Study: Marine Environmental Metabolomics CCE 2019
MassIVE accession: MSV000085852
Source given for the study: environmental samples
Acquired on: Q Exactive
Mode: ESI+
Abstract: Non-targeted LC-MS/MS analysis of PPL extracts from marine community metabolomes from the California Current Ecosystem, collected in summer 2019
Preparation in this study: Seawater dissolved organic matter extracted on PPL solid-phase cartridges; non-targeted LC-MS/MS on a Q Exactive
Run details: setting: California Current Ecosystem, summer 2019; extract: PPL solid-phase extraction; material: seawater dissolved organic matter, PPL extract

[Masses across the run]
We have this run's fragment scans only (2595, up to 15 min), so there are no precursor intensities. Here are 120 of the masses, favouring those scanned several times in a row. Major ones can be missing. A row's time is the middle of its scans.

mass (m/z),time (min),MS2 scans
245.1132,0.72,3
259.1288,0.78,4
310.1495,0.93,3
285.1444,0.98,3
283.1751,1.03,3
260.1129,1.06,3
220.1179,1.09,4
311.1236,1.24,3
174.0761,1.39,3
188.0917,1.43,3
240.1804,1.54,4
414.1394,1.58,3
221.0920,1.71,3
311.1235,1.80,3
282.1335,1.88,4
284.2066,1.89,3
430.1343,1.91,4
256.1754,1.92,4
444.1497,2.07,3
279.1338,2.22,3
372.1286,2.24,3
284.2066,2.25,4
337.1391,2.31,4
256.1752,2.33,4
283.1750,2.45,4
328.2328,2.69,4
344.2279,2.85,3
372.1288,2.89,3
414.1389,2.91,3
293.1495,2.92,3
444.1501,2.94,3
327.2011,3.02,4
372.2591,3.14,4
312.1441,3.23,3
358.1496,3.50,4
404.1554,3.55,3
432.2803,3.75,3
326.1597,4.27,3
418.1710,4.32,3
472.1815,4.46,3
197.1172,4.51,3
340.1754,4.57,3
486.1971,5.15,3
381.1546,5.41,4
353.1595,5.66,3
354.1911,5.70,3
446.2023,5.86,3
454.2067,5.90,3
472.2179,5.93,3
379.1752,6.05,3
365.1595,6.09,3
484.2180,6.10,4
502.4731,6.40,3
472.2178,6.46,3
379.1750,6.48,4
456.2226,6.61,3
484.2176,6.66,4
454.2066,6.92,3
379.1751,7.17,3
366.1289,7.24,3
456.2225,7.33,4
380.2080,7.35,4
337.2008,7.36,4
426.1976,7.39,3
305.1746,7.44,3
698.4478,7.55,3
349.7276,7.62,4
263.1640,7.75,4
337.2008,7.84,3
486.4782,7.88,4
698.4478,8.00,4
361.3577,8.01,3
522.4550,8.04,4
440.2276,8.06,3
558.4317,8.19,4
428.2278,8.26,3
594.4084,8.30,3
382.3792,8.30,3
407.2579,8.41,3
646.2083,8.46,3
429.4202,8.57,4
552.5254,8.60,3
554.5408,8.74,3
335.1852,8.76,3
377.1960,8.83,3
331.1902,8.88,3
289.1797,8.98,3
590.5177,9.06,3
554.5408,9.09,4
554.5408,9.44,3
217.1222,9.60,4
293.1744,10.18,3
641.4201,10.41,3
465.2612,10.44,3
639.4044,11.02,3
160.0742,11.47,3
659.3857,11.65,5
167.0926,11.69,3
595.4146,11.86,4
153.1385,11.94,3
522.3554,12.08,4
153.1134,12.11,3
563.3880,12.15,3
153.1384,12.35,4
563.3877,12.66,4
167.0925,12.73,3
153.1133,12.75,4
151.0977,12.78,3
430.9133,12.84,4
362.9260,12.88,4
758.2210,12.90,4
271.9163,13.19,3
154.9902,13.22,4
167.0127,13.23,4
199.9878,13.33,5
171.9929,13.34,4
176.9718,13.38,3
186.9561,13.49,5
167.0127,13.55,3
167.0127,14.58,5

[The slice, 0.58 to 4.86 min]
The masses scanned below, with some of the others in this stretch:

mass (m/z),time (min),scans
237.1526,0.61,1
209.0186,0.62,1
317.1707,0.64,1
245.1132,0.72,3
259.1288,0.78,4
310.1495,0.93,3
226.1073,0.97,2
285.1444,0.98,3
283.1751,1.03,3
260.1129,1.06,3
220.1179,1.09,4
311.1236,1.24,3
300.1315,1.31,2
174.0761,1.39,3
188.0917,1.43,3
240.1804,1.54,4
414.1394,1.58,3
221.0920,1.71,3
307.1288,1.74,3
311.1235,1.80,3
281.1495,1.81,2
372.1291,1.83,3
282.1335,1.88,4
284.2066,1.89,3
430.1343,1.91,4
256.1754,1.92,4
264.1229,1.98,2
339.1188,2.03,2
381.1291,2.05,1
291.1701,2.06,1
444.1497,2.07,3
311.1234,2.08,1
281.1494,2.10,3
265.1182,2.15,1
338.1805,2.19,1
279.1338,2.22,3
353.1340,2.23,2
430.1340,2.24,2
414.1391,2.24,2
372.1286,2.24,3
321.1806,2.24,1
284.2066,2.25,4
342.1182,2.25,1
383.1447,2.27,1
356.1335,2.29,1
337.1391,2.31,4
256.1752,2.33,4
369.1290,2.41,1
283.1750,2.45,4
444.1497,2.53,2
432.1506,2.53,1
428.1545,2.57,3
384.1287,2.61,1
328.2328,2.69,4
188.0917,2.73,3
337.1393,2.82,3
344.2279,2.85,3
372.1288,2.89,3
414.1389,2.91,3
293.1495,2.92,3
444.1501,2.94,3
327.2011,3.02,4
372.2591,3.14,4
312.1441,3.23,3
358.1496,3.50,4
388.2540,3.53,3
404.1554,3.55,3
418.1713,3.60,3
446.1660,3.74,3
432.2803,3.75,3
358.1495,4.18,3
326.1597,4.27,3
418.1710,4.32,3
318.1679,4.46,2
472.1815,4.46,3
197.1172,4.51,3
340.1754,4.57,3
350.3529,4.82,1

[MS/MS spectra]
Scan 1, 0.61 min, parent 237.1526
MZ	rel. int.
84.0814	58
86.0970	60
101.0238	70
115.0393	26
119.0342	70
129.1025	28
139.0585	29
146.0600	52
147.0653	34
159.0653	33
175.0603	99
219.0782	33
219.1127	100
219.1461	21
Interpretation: Unknown.

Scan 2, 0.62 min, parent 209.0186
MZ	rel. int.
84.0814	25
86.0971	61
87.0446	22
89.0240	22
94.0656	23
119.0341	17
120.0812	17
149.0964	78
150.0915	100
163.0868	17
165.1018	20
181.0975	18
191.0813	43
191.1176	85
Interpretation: Fragments with one fitting formula: 89.0240 C3H5O3+.

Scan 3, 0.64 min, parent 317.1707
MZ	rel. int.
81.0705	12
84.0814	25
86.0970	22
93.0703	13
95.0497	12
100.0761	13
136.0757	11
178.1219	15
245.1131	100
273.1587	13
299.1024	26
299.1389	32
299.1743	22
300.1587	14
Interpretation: Best ion formula, uncertain: C14H25N2O6+. Likely class: Carboxylic acids and derivatives. This scan alone may not settle the call.
Peaks: 245.1131 C10H17N2O5+ (loss of C4H8O); 136.0757 C8H10NO+; 100.0761 C5H10NO+; 95.0497 C6H7O+; 93.0703 C7H9+; 86.0970 C5H12N+; 84.0814 C5H10N+; 81.0705 C6H9+

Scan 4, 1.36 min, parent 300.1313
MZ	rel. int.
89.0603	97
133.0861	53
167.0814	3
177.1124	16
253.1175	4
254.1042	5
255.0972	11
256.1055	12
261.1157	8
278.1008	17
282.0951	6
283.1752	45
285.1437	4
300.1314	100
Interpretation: Fragments with one fitting formula: 133.0861 C6H13O3+, 89.0603 C4H9O2+. Commonly read as 133.0861 (polyethylene glycol unit), 89.0603 (polyethylene glycol unit), though other structures fit.

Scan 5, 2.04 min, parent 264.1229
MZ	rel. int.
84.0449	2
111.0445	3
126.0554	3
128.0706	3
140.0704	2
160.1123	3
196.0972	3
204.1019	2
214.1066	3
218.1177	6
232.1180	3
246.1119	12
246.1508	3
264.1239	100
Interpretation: Composition C14H18NO4+; not identified further.
Peaks: 264.1239 C14H18NO4+ precursor; 218.1177 C13H16NO2+ (loss of CH2O2); 204.1019 C12H14NO2+ (loss of C2H4O2); 196.0972 C10H14NO3+ (loss of C4H4O); 160.1123 C11H14N+; 140.0704 C7H10NO2+; 128.0706 C6H10NO2+; 126.0554 C6H8NO2+; 111.0445 C6H7O2+; 84.0449 C4H6NO+

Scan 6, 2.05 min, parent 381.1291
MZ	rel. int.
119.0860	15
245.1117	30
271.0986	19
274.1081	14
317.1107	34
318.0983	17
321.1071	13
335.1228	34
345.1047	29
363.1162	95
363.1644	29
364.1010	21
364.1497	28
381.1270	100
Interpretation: Fragments with one fitting formula: 119.0860 C9H11+.

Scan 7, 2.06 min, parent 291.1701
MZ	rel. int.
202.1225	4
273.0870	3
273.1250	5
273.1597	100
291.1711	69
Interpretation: [M+H]+ of C16H22N2O3; a weak lead is Procaterol, CCC(NC(C)C)C(O)c1ccc(O)c2nc(O)ccc12 or something close to it.
Peaks: 291.1711 C16H23N2O3+ precursor; 273.1597 C16H21N2O2+ (loss of H2O)
Candidates for C16H22N2O3 [M+H]+, with the chance of each: 39% Procaterol, CCC(NC(C)C)C(O)c1ccc(O)c2nc(O)ccc12; 3% CC1CC23NC4CCN2C(=O)CCC32C(CC(=O)C42)C1O (in silico); 58% not listed

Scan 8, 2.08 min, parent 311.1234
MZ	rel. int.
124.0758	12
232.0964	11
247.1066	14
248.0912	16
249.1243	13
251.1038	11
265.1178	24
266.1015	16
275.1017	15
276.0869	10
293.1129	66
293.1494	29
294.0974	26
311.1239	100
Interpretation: Likely formula C14H18N2O6 ([M+H]+, ion C14H19N2O6+).
Peaks: 311.1239 C14H19N2O6+ precursor; 294.0974 C14H16NO6+ (loss of NH3); 276.0869 C14H14NO5+ (loss of H2O + NH3); 251.1038 C12H15N2O4+ (loss of C2H4O2); 249.1243 C13H17N2O3+ (loss of CH2O3); 232.0964 C13H14NO3+ (loss of CH5NO3); 124.0758 C7H10NO+

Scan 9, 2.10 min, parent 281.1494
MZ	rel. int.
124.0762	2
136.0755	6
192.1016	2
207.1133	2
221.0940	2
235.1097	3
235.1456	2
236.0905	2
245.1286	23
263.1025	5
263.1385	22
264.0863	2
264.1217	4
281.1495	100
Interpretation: Composition C14H21N2O4+; not identified further.

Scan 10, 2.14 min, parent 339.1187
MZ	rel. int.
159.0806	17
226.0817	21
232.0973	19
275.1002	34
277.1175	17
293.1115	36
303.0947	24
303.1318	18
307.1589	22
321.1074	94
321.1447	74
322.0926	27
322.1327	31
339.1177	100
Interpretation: Best ion formula, uncertain: C15H19N2O7+.

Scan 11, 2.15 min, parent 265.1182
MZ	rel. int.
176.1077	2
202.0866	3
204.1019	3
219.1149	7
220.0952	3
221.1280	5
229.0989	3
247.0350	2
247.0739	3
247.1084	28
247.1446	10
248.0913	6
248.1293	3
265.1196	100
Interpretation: Composition C13H17N2O4+; not identified further.

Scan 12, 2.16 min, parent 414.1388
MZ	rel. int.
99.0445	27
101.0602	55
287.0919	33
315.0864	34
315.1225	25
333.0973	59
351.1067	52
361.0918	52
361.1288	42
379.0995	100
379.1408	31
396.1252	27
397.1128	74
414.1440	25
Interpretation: Likely formula C18H20O10 ([M+NH4]+, ion C18H24NO10+).
Peaks: 414.1440 C18H24NO10+ precursor; 397.1128 C18H21O10+ (loss of NH3); 361.0918 C18H17O8+ (loss of 2 H2O + NH3); 333.0973 C17H17O7+; 315.0864 C17H15O6+; 287.0919 C16H15O5+; 101.0602 C5H9O2+; 99.0445 C5H7O2+

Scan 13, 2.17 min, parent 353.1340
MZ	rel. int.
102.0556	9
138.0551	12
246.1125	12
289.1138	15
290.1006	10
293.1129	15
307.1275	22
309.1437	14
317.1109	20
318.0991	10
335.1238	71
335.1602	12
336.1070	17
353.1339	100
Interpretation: Best ion formula, uncertain: C16H21N2O7+.

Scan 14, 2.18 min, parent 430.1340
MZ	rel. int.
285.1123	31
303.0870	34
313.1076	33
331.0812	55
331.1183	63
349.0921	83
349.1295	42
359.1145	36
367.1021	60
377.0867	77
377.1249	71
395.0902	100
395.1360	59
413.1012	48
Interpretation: Likely formula C18H20O11 ([M+NH4]+, ion C18H24NO11+).
Peaks: 377.0867 C18H17O9+ (loss of 2 H2O + NH3); 349.0921 C17H17O8+; 331.0812 C17H15O7+; 303.0870 C16H15O6+; 285.1123 C17H17O4+

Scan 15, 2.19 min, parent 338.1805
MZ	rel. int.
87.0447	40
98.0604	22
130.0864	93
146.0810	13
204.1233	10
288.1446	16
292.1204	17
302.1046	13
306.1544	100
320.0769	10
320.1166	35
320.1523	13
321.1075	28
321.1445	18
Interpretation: Likely formula C14H27NO8 ([M+H]+, ion C14H28NO8+).

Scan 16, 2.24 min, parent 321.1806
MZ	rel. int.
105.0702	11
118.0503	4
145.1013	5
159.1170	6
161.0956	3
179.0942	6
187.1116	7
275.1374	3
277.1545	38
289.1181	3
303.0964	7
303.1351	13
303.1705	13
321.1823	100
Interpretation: Best ion formula, uncertain: C17H25N2O4+.
Peaks: 321.1823 C17H25N2O4+ precursor; 303.1705 C17H23N2O3+ (loss of H2O); 277.1545 C15H21N2O3+ (loss of C2H4O); 187.1116 C13H15O+; 179.0942 C10H13NO2+•; 161.0956 C11H13O+; 159.1170 C12H15+; 145.1013 C11H13+; 118.0503 C4H8NO3+; 105.0702 C8H9+

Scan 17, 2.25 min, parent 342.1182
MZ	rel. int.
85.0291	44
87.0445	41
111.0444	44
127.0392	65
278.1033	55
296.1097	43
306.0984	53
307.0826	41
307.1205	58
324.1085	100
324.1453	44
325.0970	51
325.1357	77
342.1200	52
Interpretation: Likely formula C15H19NO8 ([M+H]+, ion C15H20NO8+).
Peaks: 342.1200 C15H20NO8+ precursor; 324.1085 C15H18NO7+ (loss of H2O); 307.0826 C15H15O7+ (loss of H2O + NH3); 306.0984 C15H16NO6+ (loss of 2 H2O); 278.1033 C14H16NO5+ (loss of CH2O2 + H2O); 127.0392 C6H7O3+; 111.0444 C6H7O2+; 87.0445 C4H7O2+; 85.0291 C4H5O2+

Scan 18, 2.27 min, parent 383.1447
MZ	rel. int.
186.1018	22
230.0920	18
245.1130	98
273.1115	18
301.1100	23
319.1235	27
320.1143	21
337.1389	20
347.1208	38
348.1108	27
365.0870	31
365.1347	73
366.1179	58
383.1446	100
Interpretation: Best ion formula, uncertain: C17H23N2O8+. This scan alone may not settle the call.
Peaks: 383.1446 C17H23N2O8+ precursor; 365.1347 C17H21N2O7+ (loss of H2O); 320.1143 C16H18NO6+ (loss of CH5NO2); 245.1130 C10H17N2O5+

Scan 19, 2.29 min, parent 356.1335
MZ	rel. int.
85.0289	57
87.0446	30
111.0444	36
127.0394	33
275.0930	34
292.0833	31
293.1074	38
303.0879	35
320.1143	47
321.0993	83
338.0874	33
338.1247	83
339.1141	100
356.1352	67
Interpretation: Composition C16H22NO8+; not identified further.
Peaks: 356.1352 C16H22NO8+ precursor; 338.1247 C16H20NO7+ (loss of H2O); 320.1143 C16H18NO6+ (loss of 2 H2O); 303.0879 C16H15O6+ (loss of 2 H2O + NH3); 292.0833 C14H14NO6+; 275.0930 C15H15O5+; 127.0394 C6H7O3+; 111.0444 C6H7O2+; 87.0446 C4H7O2+; 85.0289 C4H5O2+

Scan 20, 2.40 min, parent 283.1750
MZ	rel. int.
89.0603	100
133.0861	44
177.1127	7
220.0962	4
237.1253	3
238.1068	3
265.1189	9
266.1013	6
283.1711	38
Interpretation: Likely Hexaethylene glycol, OCCOCCOCCOCCOCCOCCO (C12H26O7, [M+H]+). Likely class: Organooxygen compounds.
Peaks: 177.1127 C8H17O4+ from *CCOCCOCCOCCO; 133.0861 C6H13O3+ from *CCOCCOCCO; 89.0603 C4H9O2+ from *CCOCCO
Candidates for C12H26O7 [M+H]+, with the chance of each: 83% Hexaethylene glycol, OCCOCCOCCOCCOCCOCCO; 17% not listed

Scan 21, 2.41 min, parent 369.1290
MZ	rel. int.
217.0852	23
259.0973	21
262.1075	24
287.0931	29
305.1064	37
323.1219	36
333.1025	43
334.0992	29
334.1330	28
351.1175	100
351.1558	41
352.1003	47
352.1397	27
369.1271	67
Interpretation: Composition C16H21N2O8+; not identified further. This scan alone may not settle the call.

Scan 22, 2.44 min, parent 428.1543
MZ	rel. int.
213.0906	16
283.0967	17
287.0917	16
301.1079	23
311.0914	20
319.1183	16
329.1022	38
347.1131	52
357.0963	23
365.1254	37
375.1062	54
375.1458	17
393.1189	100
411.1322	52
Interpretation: Likely formula C19H22O10 ([M+NH4]+, ion C19H26NO10+).
Peaks: 393.1189 C19H21O9+ (loss of H2O + NH3); 347.1131 C18H19O7+; 329.1022 C18H17O6+; 319.1183 C17H19O6+; 311.0914 C18H15O5+; 301.1079 C17H17O5+; 287.0917 C16H15O5+; 283.0967 C17H15O4+; 213.0906 C14H13O2+

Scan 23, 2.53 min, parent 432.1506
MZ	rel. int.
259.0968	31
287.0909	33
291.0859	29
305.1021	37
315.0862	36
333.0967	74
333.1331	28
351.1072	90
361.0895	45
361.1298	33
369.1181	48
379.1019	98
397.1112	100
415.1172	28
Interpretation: Likely formula C18H22O11 ([M+NH4]+, ion C18H26NO11+).

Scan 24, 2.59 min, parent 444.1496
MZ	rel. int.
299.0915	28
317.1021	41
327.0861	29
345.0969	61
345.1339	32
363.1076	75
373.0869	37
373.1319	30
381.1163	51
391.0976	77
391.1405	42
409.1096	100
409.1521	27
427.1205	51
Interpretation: Likely formula C19H22O11 ([M+NH4]+, ion C19H26NO11+). This scan alone may not settle the call.
Peaks: 363.1076 C18H19O8+; 345.0969 C18H17O7+; 317.1021 C17H17O6+; 299.0915 C17H15O5+

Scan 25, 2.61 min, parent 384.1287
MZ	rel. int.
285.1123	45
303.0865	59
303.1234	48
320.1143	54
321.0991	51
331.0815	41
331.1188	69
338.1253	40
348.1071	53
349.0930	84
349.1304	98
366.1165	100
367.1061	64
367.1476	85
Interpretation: Best ion formula, uncertain: C17H22NO9+.
Peaks: 349.0930 C17H17O8+ (loss of H2O + NH3); 338.1253 C16H20NO7+ (loss of CH2O2); 331.0815 C17H15O7+ (loss of 2 H2O + NH3); 320.1143 C16H18NO6+ (loss of CH2O2 + H2O); 303.0865 C16H15O6+

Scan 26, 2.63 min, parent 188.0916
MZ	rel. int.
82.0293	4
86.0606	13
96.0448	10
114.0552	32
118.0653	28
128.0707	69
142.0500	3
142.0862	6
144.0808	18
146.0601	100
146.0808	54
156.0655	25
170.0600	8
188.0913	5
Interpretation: Composition C8H14NO4+; not identified further.
Peaks: 188.0913 C8H14NO4+ precursor; 156.0655 C7H10NO3+ (loss of CH4O); 146.0808 C6H12NO3+ (loss of C2H2O); 142.0862 C7H12NO2+ (loss of CH2O2); 128.0707 C6H10NO2+ (loss of C2H4O2); 114.0552 C5H8NO2+ (loss of C3H6O2); 96.0448 C5H6NO+ (loss of C3H8O3); 86.0606 C4H8NO+

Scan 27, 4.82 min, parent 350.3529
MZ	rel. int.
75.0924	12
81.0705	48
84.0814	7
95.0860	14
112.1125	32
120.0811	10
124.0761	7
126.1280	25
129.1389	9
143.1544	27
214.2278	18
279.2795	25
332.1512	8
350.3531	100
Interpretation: [M+H]+ of C22H43N3; a weak lead is CC(C)=CCCC(C)=CCCC(C)=CCNCCCNCCCCN or something close to it. Likely class: Organonitrogen compounds.
Peaks: 350.3531 C22H44N3+ precursor; 279.2795 C18H35N2+ (loss of C4H9N); 214.2278 C12H28N3+; 143.1544 C8H19N2+; 129.1389 C7H17N2+; 126.1280 C8H16N+; 120.0811 C8H10N+; 112.1125 C7H14N+; 95.0860 C7H11+; 84.0814 C5H10N+; 81.0705 C6H9+; 75.0924 C3H11N2+

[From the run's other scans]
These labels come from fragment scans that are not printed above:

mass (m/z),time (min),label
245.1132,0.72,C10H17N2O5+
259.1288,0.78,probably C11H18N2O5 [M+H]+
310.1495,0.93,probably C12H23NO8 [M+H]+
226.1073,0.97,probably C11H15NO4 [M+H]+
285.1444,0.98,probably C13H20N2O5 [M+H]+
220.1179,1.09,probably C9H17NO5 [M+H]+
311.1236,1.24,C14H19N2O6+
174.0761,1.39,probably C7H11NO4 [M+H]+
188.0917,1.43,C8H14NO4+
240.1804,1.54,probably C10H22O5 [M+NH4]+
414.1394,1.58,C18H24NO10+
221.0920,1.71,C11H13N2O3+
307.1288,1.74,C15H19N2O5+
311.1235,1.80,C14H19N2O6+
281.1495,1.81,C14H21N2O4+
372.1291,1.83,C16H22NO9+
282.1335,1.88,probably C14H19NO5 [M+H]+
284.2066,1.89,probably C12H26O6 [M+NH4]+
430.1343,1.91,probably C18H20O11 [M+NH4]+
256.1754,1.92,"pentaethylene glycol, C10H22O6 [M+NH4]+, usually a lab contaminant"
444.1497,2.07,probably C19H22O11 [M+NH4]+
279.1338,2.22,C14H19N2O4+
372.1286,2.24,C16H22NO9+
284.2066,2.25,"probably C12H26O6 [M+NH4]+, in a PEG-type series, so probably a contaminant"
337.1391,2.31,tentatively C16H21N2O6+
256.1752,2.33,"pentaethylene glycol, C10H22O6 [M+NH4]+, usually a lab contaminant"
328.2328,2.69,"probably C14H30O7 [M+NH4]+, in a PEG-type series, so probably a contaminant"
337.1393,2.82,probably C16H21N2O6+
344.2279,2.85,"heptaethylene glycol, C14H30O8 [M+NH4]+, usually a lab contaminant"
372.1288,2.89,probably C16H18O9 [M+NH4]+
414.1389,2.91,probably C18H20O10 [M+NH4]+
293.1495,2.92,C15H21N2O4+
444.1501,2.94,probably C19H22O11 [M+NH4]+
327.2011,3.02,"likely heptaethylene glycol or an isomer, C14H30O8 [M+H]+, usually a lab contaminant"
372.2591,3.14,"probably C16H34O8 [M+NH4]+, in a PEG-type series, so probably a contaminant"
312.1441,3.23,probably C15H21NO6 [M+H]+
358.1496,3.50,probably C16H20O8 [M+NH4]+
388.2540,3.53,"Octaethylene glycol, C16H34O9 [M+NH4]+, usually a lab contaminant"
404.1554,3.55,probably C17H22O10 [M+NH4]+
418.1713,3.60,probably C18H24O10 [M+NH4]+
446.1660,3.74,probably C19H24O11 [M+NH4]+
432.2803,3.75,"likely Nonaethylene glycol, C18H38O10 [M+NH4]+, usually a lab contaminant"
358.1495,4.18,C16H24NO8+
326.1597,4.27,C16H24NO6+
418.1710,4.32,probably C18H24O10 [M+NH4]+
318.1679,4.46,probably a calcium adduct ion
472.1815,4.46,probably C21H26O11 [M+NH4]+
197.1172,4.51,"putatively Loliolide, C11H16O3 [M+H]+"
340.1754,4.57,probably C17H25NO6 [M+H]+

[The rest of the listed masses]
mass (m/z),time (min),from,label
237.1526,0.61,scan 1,unlabelled
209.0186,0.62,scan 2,unlabelled
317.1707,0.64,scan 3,tentatively C14H25N2O6+
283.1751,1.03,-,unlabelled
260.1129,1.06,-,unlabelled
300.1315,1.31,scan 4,unlabelled
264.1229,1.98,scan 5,C14H18NO4+
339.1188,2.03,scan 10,tentatively C15H19N2O7+
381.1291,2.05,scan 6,unlabelled
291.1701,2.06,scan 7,"tentatively Procaterol or an isomer, C16H22N2O3 [M+H]+"
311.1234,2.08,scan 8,probably C14H18N2O6 [M+H]+
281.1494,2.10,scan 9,probably C14H21N2O4+
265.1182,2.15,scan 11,probably C13H17N2O4+
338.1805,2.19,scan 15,probably C14H27NO8 [M+H]+
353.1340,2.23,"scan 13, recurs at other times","tentatively C16H21N2O7+ (perhaps background, or a peak's tail)"
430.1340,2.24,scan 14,probably C18H20O11 [M+NH4]+
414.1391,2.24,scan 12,probably C18H20O10 [M+NH4]+
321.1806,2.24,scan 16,tentatively C17H25N2O4+
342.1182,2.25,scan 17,probably C15H19NO8 [M+H]+
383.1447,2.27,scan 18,tentatively C17H23N2O8+
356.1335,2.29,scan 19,C16H22NO8+
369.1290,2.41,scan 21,probably C16H21N2O8+
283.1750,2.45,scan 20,"likely Hexaethylene glycol, C12H26O7 [M+H]+, usually a lab contaminant"
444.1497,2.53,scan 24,probably C19H22O11 [M+NH4]+
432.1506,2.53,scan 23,probably C18H22O11 [M+NH4]+
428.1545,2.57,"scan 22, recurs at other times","probably C19H22O10 [M+NH4]+ (perhaps background, or a peak's tail)"
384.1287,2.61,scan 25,tentatively C17H22NO9+
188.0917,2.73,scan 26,C8H14NO4+
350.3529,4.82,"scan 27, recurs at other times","tentatively CC(C)=CCCC(C)=CCCC(C)=CCNCCCNCCCCN or an isomer, C22H43N3 [M+H]+ (perhaps background, or a peak's tail)"